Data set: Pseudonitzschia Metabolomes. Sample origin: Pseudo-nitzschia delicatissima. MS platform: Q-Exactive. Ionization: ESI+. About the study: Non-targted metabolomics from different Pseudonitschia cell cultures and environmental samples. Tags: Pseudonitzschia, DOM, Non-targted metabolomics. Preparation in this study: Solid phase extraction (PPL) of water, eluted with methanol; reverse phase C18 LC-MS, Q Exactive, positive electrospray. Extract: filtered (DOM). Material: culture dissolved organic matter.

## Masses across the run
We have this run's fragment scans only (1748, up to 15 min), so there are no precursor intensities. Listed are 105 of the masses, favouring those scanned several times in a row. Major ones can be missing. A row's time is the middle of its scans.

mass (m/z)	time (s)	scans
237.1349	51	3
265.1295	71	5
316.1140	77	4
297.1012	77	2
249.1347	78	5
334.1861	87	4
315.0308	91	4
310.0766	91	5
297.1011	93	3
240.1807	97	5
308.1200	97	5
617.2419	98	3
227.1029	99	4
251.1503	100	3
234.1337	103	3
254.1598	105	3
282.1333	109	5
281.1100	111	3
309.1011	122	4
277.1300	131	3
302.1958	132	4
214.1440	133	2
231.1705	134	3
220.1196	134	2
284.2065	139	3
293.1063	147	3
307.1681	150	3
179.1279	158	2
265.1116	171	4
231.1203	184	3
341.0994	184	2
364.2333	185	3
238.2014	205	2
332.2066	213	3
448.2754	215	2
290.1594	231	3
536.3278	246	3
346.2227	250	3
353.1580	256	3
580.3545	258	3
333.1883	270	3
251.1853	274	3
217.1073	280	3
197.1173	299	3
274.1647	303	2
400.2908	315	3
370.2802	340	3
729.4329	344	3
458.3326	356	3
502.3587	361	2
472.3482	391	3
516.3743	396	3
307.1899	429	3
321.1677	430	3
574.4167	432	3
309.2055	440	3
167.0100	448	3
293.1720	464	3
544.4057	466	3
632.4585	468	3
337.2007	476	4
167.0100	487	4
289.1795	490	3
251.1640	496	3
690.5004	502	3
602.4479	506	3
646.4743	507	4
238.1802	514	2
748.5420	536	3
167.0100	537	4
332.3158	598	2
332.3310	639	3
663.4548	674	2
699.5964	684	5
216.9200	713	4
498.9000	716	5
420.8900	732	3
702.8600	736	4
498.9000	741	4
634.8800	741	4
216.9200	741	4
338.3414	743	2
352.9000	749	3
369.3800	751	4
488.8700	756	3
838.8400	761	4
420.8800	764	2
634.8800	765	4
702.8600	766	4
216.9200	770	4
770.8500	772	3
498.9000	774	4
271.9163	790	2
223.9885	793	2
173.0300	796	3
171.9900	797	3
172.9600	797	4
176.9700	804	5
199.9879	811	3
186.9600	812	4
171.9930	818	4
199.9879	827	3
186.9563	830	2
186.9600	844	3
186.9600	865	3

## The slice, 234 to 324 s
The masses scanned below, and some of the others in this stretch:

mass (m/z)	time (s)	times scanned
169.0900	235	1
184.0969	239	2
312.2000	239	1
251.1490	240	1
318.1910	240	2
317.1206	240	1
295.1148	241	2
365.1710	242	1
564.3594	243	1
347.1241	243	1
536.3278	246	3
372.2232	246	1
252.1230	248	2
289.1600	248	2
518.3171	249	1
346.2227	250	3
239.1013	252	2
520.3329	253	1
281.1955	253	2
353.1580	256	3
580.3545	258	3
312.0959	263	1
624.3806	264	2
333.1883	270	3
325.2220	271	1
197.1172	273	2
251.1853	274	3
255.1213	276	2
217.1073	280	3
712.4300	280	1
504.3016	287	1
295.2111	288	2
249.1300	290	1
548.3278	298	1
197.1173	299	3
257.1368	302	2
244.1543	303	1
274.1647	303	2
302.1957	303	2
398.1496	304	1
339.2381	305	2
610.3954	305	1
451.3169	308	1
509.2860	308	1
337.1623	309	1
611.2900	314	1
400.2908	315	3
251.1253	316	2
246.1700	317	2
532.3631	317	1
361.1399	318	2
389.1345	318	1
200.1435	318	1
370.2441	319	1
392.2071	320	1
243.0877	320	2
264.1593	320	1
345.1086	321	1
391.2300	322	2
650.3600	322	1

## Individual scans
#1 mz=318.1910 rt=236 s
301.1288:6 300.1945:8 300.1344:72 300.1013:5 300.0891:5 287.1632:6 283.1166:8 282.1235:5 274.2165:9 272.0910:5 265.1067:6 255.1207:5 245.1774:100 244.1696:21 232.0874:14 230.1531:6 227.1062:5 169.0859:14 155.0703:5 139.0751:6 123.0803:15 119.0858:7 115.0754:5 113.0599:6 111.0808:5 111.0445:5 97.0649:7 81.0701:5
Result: Composition C15H28NO6+; not identified further. A better scan would help confirm this.

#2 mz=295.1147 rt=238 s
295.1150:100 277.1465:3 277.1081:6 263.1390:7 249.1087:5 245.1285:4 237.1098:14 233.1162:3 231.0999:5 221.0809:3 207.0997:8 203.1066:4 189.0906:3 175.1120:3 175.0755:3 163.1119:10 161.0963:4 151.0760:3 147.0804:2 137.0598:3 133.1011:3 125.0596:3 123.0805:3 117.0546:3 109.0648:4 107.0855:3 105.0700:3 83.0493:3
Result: Tentative composition C13H20NaO6+. A better scan would help confirm this.
Peak assignments: 295.1150 C13H20NaO6+ precursor | 237.1098 C11H18NaO4+ (C2H2O2 lost) | 231.0999 C12H16NaO3+ (CH2O2 + H2O lost) | 221.0809 C12H13O4+ | 207.0997 C10H16NaO3+ (C3H4O3 lost) | 203.1066 C13H15O2+ | 189.0906 C12H13O2+ | 175.1120 C12H15O+ | 175.0755 C11H11O2+ | 163.1119 C11H15O+ | 161.0963 C11H13O+ | 151.0760 C9H11O2+ | 147.0804 C10H11O+ | 137.0598 C8H9O2+ | 133.1011 C10H13+ | 125.0596 C7H9O2+ | 123.0805 C8H11O+ | 117.0546 C5H9O3+ | 109.0648 C7H9O+ | 107.0855 C8H11+ | 105.0700 C8H9+ | 83.0493 C5H7O+

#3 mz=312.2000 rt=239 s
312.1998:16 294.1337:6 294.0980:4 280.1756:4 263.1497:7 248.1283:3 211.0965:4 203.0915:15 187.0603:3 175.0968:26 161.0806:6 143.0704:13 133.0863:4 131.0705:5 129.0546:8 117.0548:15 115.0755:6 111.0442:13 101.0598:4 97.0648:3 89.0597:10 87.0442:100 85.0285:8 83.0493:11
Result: Likely formula C13H26O7 ([M+NH4]+, ion C13H30NO7+).
Peak assignments: 312.1998 C13H30NO7+ precursor | 280.1756 C12H26NO6+ (CH4O lost) | 263.1497 C12H23O6+ | 161.0806 C7H13O4+ | 143.0704 C7H11O3+ | 131.0705 C6H11O3+ | 129.0546 C6H9O3+ | 117.0548 C5H9O3+ | 115.0755 C6H11O2+ | 111.0442 C6H7O2+ | 101.0598 C5H9O2+ | 89.0597 C4H9O2+ | 87.0442 C4H7O2+ | 85.0285 C4H5O2+ | 83.0493 C5H7O+

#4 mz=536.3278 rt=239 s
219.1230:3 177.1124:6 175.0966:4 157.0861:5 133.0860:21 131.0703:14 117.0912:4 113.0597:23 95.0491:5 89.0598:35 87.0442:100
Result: Likely formula C22H46O13 ([M+NH4]+, ion C22H50NO13+). Class: Organooxygen compounds.
Peak assignments: 177.1124 C8H17O4+ | 175.0966 C8H15O4+ | 157.0861 C8H13O3+ | 133.0860 C6H13O3+ | 131.0703 C6H11O3+ | 113.0597 C6H9O2+ | 95.0491 C6H7O+ | 89.0598 C4H9O2+ | 87.0442 C4H7O2+

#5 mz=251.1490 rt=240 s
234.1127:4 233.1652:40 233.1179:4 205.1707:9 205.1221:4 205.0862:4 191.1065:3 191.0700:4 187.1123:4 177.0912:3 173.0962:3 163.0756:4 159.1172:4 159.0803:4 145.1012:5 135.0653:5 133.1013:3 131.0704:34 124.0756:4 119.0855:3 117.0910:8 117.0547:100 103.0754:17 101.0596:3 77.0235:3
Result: Likely formula C11H22O6 ([M+H]+, ion C11H23O6+).
Peak assignments: 135.0653 C5H11O4+ | 131.0704 C6H11O3+ | 117.0910 C6H13O2+ | 117.0547 C5H9O3+ | 103.0754 C5H11O2+

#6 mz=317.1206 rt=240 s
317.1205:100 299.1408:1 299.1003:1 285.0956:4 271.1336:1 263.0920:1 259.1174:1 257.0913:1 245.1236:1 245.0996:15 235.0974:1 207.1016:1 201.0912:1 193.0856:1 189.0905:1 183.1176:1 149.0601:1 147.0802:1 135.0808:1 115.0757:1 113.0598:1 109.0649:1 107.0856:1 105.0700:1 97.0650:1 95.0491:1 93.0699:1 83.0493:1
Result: Tentative composition C12H22NaO8+. A better scan would help confirm this.
Peak assignments: 317.1205 C12H22NaO8+ precursor | 285.0956 C11H18NaO7+ (CH4O lost) | 259.1174 C12H19O6+ | 245.0996 C9H18NaO6+ (C3H4O2 lost) | 193.0856 C11H13O3+ | 149.0601 C9H9O2+ | 147.0802 C10H11O+ | 135.0808 C9H11O+ | 115.0757 C6H11O2+ | 113.0598 C6H9O2+ | 109.0649 C7H9O+ | 107.0856 C8H11+ | 105.0700 C8H9+ | 97.0650 C6H9O+ | 95.0491 C6H7O+ | 93.0699 C7H9+ | 83.0493 C5H7O+

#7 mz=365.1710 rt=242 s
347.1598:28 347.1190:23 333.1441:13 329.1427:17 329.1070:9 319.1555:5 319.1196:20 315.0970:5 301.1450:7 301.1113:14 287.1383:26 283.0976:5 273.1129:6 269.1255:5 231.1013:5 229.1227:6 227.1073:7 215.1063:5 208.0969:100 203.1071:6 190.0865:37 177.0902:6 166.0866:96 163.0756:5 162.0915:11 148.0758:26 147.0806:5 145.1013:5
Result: Mass differences fit H2O to 347.1598, CH4O to 333.1441, C8H13NO5 to 162.0915. Tentative formulas, best first: C18H25N2O6+, score 0.83. The first would be C18H24N2O6 as [M+H]+. Under C18H25N2O6+: assigned product ions: 347.1598 C18H23N2O5+, 333.1441 C17H21N2O5+, 287.1383 C16H19N2O3+, 283.0976 C17H15O4+, 273.1129 C16H17O4+, 231.1013 C14H15O3+, 229.1227 C15H17O2+, 227.1073 C15H15O2+, 215.1063 C14H15O2+, 208.0969 C11H14NO3+, 203.1071 C13H15O2+, 190.0865 C11H12NO2+, 177.0902 C11H13O2+, 166.0866 C9H12NO2+, 163.0756 C10H11O2+, 162.0915 C10H12NO+, 148.0758 C9H10NO+, 147.0806 C10H11O+, 145.1013 C11H13+. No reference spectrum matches.

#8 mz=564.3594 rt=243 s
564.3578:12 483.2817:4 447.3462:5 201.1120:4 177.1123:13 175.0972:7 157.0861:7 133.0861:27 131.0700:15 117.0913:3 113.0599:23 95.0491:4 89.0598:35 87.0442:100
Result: [M+NH4]+ of C24H50O13, probably dodecaethylene glycol, OCCOCCOCCOCCOCCOCCOCCOCCOCCOCCOCCOCCO. Class: Organooxygen compounds.
Candidates for C24H50O13 [M+NH4]+, with the chance of each: 86% dodecaethylene glycol, OCCOCCOCCOCCOCCOCCOCCOCCOCCOCCOCCOCCO | 14% something else
Peak assignments: 564.3578 C24H54NO13+ precursor | 483.2817 C22H43O11+ | 177.1123 C8H17O4+ | 175.0972 C8H15O4+ | 157.0861 C8H13O3+ | 133.0861 C6H13O3+ | 131.0700 C6H11O3+ | 113.0599 C6H9O2+ | 89.0598 C4H9O2+ | 87.0442 C4H7O2+

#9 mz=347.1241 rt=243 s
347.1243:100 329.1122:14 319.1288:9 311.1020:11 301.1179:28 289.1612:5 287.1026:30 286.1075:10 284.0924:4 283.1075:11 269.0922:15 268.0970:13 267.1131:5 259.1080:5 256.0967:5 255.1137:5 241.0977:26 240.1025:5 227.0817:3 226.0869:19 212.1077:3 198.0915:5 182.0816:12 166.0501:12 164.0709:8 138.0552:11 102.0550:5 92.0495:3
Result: Likely formula C17H18N2O6 ([M+H]+, ion C17H19N2O6+).
Peak assignments: 347.1243 C17H19N2O6+ precursor | 329.1122 C17H17N2O5+ (H2O lost) | 319.1288 C16H19N2O5+ (CO lost) | 311.1020 C17H15N2O4+ (2 H2O lost) | 301.1179 C16H17N2O4+ (CH2O2 lost) | 287.1026 C15H15N2O4+ (C2H4O2 lost) | 286.1075 C16H16NO4+ (CH3NO2 lost) | 284.0924 C16H14NO4+ (CH5NO2 lost) | 283.1075 C16H15N2O3+ (CH2O2 + H2O lost) | 269.0922 C15H13N2O3+ (C2H6O3 lost) | 268.0970 C16H14NO3+ (CH5NO3 lost) | 267.1131 C16H15N2O2+ (CH4O4 lost) | 259.1080 C14H15N2O3+ (C3H4O3 lost) | 256.0967 C15H14NO3+ (C2H5NO3 lost) | 255.1137 C15H15N2O2+ (C2H4O4 lost) | 241.0977 C14H13N2O2+ | 240.1025 C15H14NO2+ | 227.0817 C13H11N2O2+ | 226.0869 C14H12NO2+ | 212.1077 C14H14NO+ | 198.0915 C13H12NO+ | 182.0816 C9H12NO3+ | 166.0501 C8H8NO3+ | 164.0709 C9H10NO2+ | 138.0552 C7H8NO2+ | 102.0550 C4H8NO2+ | 92.0495 C6H6N+

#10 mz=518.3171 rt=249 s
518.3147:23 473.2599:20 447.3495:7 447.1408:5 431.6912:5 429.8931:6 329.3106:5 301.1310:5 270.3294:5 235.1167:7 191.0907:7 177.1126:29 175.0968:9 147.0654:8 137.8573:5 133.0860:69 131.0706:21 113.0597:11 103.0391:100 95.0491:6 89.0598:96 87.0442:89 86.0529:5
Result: Likely formula C22H44O12 ([M+NH4]+, ion C22H48NO12+). Class: Carboxylic acids and derivatives.
Candidates for C22H44O12 [M+NH4]+, with the chance of each: 20% CCOC(=O)COCCOCCOCCOCCOCCOCCOCCOCCOCCO (in silico) | 3% COC(=O)CCOCCOCCOCCOCCOCCOCCOCCOCCOCCO | 77% something else
Peak assignments: 518.3147 C22H48NO12+ precursor | 473.2599 C20H41O12+ (C2H7N lost) | 191.0907 C8H15O5+ | 177.1126 C8H17O4+ | 175.0968 C8H15O4+ | 147.0654 C6H11O4+ | 133.0860 C6H13O3+ | 131.0706 C6H11O3+ | 113.0597 C6H9O2+ | 103.0391 C4H7O3+ | 95.0491 C6H7O+ | 89.0598 C4H9O2+ | 87.0442 C4H7O2+

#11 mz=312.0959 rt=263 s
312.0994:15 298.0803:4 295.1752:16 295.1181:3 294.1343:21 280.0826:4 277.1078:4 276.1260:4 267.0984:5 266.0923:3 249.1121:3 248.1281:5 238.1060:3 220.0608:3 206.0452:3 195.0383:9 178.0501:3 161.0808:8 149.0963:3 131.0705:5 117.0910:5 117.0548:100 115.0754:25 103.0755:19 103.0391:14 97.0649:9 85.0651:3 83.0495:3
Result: By mass alone: 117.0548 C5H9O3+, 115.0754 C6H11O2+, 103.0755 C5H11O2+, 103.0391 C4H7O3+, 97.0649 C6H9O+. Formula: undetermined. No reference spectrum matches.

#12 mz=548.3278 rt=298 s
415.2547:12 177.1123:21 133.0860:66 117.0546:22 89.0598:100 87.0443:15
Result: Likely formula C23H46O13 ([M+NH4]+, ion C23H50NO13+). Class: Carboxylic acids and derivatives.
Candidates for C23H46O13 [M+NH4]+, with the chance of each: 20% O=C(O)CCOCCOCCOCCOCCOCCOCCOCCOCCOCCOCCO | 12% COC(=O)COCCOCCOCCOCCOCCOCCOCCOCCOCCOCCO | 11% O=COCCOCCOCCOCCOCCOCCOCCOCCOCCOCCOCCO (in silico) | 57% something else
Peak assignments: 415.2547 C18H39O10+ | 177.1123 C8H17O4+ | 133.0860 C6H13O3+ | 117.0546 C5H9O3+ | 89.0598 C4H9O2+ | 87.0443 C4H7O2+

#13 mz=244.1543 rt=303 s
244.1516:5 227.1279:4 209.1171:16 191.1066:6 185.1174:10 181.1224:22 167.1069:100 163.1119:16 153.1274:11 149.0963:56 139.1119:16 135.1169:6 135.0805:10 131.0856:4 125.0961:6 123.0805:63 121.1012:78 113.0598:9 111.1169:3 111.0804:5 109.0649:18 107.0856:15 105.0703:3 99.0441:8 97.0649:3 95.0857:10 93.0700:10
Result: Composition C12H22NO4+; not identified further.
Peak assignments: 227.1279 C12H19O4+ (NH3 lost) | 209.1171 C12H17O3+ (H2O + NH3 lost) | 191.1066 C12H15O2+ (2 H2O + NH3 lost) | 185.1174 C10H17O3+ (C2H5NO lost) | 181.1224 C11H17O2+ (CH5NO2 lost) | 167.1069 C10H15O2+ (C2H7NO2 lost) | 163.1119 C11H15O+ | 153.1274 C10H17O+ (C2H5NO3 lost) | 149.0963 C10H13O+ | 139.1119 C9H15O+ | 135.1169 C10H15+ | 135.0805 C9H11O+ | 125.0961 C8H13O+ | 123.0805 C8H11O+ | 121.1012 C9H13+ | 113.0598 C6H9O2+ | 111.0804 C7H11O+ | 109.0649 C7H9O+ | 107.0856 C8H11+ | 99.0441 C5H7O2+ | 95.0857 C7H11+ | 93.0700 C7H9+

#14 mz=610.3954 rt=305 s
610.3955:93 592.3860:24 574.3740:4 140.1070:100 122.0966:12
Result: Tentative composition C33H56NO9+.
Peak assignments: 610.3955 C33H56NO9+ precursor | 592.3860 C33H54NO8+ (H2O lost) | 574.3740 C33H52NO7+ (2 H2O lost) | 140.1070 C8H14NO+ | 122.0966 C8H12N+

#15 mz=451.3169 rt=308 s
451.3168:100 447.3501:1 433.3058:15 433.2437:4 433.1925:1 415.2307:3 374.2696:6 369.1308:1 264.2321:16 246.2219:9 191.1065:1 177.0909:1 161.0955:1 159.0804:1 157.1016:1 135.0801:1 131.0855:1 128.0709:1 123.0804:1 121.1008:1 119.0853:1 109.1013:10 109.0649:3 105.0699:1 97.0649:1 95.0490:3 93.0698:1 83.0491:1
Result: Composition C25H43N2O5+; not identified further. A better scan would help confirm this.
Peak assignments: 451.3168 C25H43N2O5+ precursor | 433.3058 C25H41N2O4+ (H2O lost) | 374.2696 C23H36NO3+ (C2H7NO2 lost) | 264.2321 C17H30NO+ | 246.2219 C17H28N+ | 191.1065 C12H15O2+ | 177.0909 C11H13O2+ | 161.0955 C11H13O+ | 159.0804 C11H11O+ | 157.1016 C12H13+ | 135.0801 C9H11O+ | 131.0855 C10H11+ | 128.0709 C6H10NO2+ | 123.0804 C8H11O+ | 121.1008 C9H13+ | 119.0853 C9H11+ | 109.1013 C8H13+ | 109.0649 C7H9O+ | 105.0699 C8H9+ | 97.0649 C6H9O+ | 95.0490 C6H7O+ | 93.0698 C7H9+ | 83.0491 C5H7O+

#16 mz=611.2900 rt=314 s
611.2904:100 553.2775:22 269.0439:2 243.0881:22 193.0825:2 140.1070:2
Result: Composition C25H48NaO15+; not identified further. This ion alone may not settle the call.

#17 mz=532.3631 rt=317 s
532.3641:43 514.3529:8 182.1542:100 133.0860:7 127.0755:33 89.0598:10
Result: Tentative composition C31H50NO6+.
Peak assignments: 532.3641 C31H50NO6+ precursor | 514.3529 C31H48NO5+ (H2O lost) | 182.1542 C11H20NO+ | 127.0755 C7H11O2+

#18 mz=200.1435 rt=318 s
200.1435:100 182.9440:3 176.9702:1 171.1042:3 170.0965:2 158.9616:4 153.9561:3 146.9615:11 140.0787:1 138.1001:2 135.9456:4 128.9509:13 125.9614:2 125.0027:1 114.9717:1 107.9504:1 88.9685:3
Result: Likely inorganic or metal-containing ion.

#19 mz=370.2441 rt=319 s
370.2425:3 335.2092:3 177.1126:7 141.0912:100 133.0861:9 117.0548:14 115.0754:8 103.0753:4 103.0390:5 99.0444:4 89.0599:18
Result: Likely formula C16H32O8 ([M+NH4]+, ion C16H36NO8+).
Peak assignments: 370.2425 C16H36NO8+ precursor | 177.1126 C8H17O4+ | 141.0912 C8H13O2+ | 133.0861 C6H13O3+ | 117.0548 C5H9O3+ | 115.0754 C6H11O2+ | 103.0753 C5H11O2+ | 103.0390 C4H7O3+ | 89.0599 C4H9O2+

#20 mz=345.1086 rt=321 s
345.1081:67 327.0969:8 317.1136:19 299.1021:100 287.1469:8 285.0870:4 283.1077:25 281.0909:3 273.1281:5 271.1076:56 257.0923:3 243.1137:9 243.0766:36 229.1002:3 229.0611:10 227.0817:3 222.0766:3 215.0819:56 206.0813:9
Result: Likely formula C17H16N2O6 ([M+H]+, ion C17H17N2O6+).
Peak assignments: 345.1081 C17H17N2O6+ precursor | 327.0969 C17H15N2O5+ (H2O lost) | 317.1136 C16H17N2O5+ (CO lost) | 299.1021 C16H15N2O4+ (CH2O2 lost) | 285.0870 C15H13N2O4+ (C2H4O2 lost) | 283.1077 C16H15N2O3+ (CH2O3 lost) | 271.1076 C15H15N2O3+ (C2H2O3 lost) | 243.1137 C14H15N2O2+ | 243.0766 C13H11N2O3+ | 229.0611 C12H9N2O3+ | 215.0819 C12H11N2O2+ | 206.0813 C11H12NO3+

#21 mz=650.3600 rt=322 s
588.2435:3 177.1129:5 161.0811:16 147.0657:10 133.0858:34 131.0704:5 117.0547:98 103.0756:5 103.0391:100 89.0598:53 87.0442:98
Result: Likely formula C27H52O16 ([M+NH4]+, ion C27H56NO16+). Class: Carboxylic acids and derivatives.
Peak assignments: 177.1129 C8H17O4+ | 161.0811 C7H13O4+ | 147.0657 C6H11O4+ | 133.0858 C6H13O3+ | 131.0704 C6H11O3+ | 117.0547 C5H9O3+ | 103.0756 C5H11O2+ | 103.0391 C4H7O3+ | 89.0598 C4H9O2+ | 87.0442 C4H7O2+

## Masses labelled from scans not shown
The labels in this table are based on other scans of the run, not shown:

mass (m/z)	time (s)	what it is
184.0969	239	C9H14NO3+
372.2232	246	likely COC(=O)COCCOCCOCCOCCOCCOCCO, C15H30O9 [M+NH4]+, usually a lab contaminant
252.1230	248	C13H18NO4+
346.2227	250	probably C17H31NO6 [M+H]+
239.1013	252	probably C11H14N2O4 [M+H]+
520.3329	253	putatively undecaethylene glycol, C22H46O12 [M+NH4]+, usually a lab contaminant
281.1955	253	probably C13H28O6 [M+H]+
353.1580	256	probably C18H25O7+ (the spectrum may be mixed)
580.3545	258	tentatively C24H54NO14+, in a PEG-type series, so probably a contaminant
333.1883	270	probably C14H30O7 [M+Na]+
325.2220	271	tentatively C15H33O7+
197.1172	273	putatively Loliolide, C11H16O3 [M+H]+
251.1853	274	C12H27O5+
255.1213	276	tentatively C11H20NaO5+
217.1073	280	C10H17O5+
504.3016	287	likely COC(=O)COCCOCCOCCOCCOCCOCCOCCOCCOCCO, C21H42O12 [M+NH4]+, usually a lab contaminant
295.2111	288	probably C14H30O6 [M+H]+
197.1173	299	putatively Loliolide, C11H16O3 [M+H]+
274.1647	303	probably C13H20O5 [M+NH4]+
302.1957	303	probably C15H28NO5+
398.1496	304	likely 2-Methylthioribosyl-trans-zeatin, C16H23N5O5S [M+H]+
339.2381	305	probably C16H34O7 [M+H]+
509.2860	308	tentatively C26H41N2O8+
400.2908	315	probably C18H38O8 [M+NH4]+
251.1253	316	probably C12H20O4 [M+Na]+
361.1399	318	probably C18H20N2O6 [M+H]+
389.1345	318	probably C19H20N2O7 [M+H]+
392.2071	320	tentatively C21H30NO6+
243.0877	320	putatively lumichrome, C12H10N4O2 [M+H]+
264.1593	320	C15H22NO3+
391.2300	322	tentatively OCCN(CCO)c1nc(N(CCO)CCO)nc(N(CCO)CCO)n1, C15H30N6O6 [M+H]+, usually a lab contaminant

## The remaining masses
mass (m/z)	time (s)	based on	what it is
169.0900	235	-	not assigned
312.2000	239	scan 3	probably C13H26O7 [M+NH4]+
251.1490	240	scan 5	probably C11H22O6 [M+H]+
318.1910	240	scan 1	probably C15H28NO6+
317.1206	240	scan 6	tentatively C12H22NaO8+
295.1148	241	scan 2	tentatively C13H20NaO6+
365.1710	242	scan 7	not assigned
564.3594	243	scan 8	likely dodecaethylene glycol, C24H50O13 [M+NH4]+, usually a lab contaminant
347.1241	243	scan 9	probably C17H18N2O6 [M+H]+
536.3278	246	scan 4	probably C22H46O13 [M+NH4]+, in a PEG-type series, so probably a contaminant
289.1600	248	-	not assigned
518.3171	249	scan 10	probably C22H44O12 [M+NH4]+, in a PEG-type series, so probably a contaminant
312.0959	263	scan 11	not assigned
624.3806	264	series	likely a PEG-type polymer or detergent, in a series 44.026 Da apart in neutral mass
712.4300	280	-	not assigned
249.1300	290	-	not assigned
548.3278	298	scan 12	probably C23H46O13 [M+NH4]+, in a PEG-type series, so probably a contaminant
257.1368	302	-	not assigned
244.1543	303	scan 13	C12H22NO4+
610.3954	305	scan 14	tentatively C33H56NO9+
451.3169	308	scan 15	probably C25H43N2O5+
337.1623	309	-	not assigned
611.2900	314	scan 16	probably C25H48NaO15+
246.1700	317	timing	probably [M+NH4]+ of the molecule that gives 251.1253 (C12H20O4)
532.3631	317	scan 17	tentatively C31H50NO6+
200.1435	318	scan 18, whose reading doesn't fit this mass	not assigned
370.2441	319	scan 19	probably C16H32O8 [M+NH4]+
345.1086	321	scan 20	probably C17H16N2O6 [M+H]+
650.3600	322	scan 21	probably C27H52O16 [M+NH4]+

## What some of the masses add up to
- At 316 s, 2 masses probably come from one molecule, C12H20O4: 251.1253 [M+Na]+ and 246.1700 [M+NH4]+.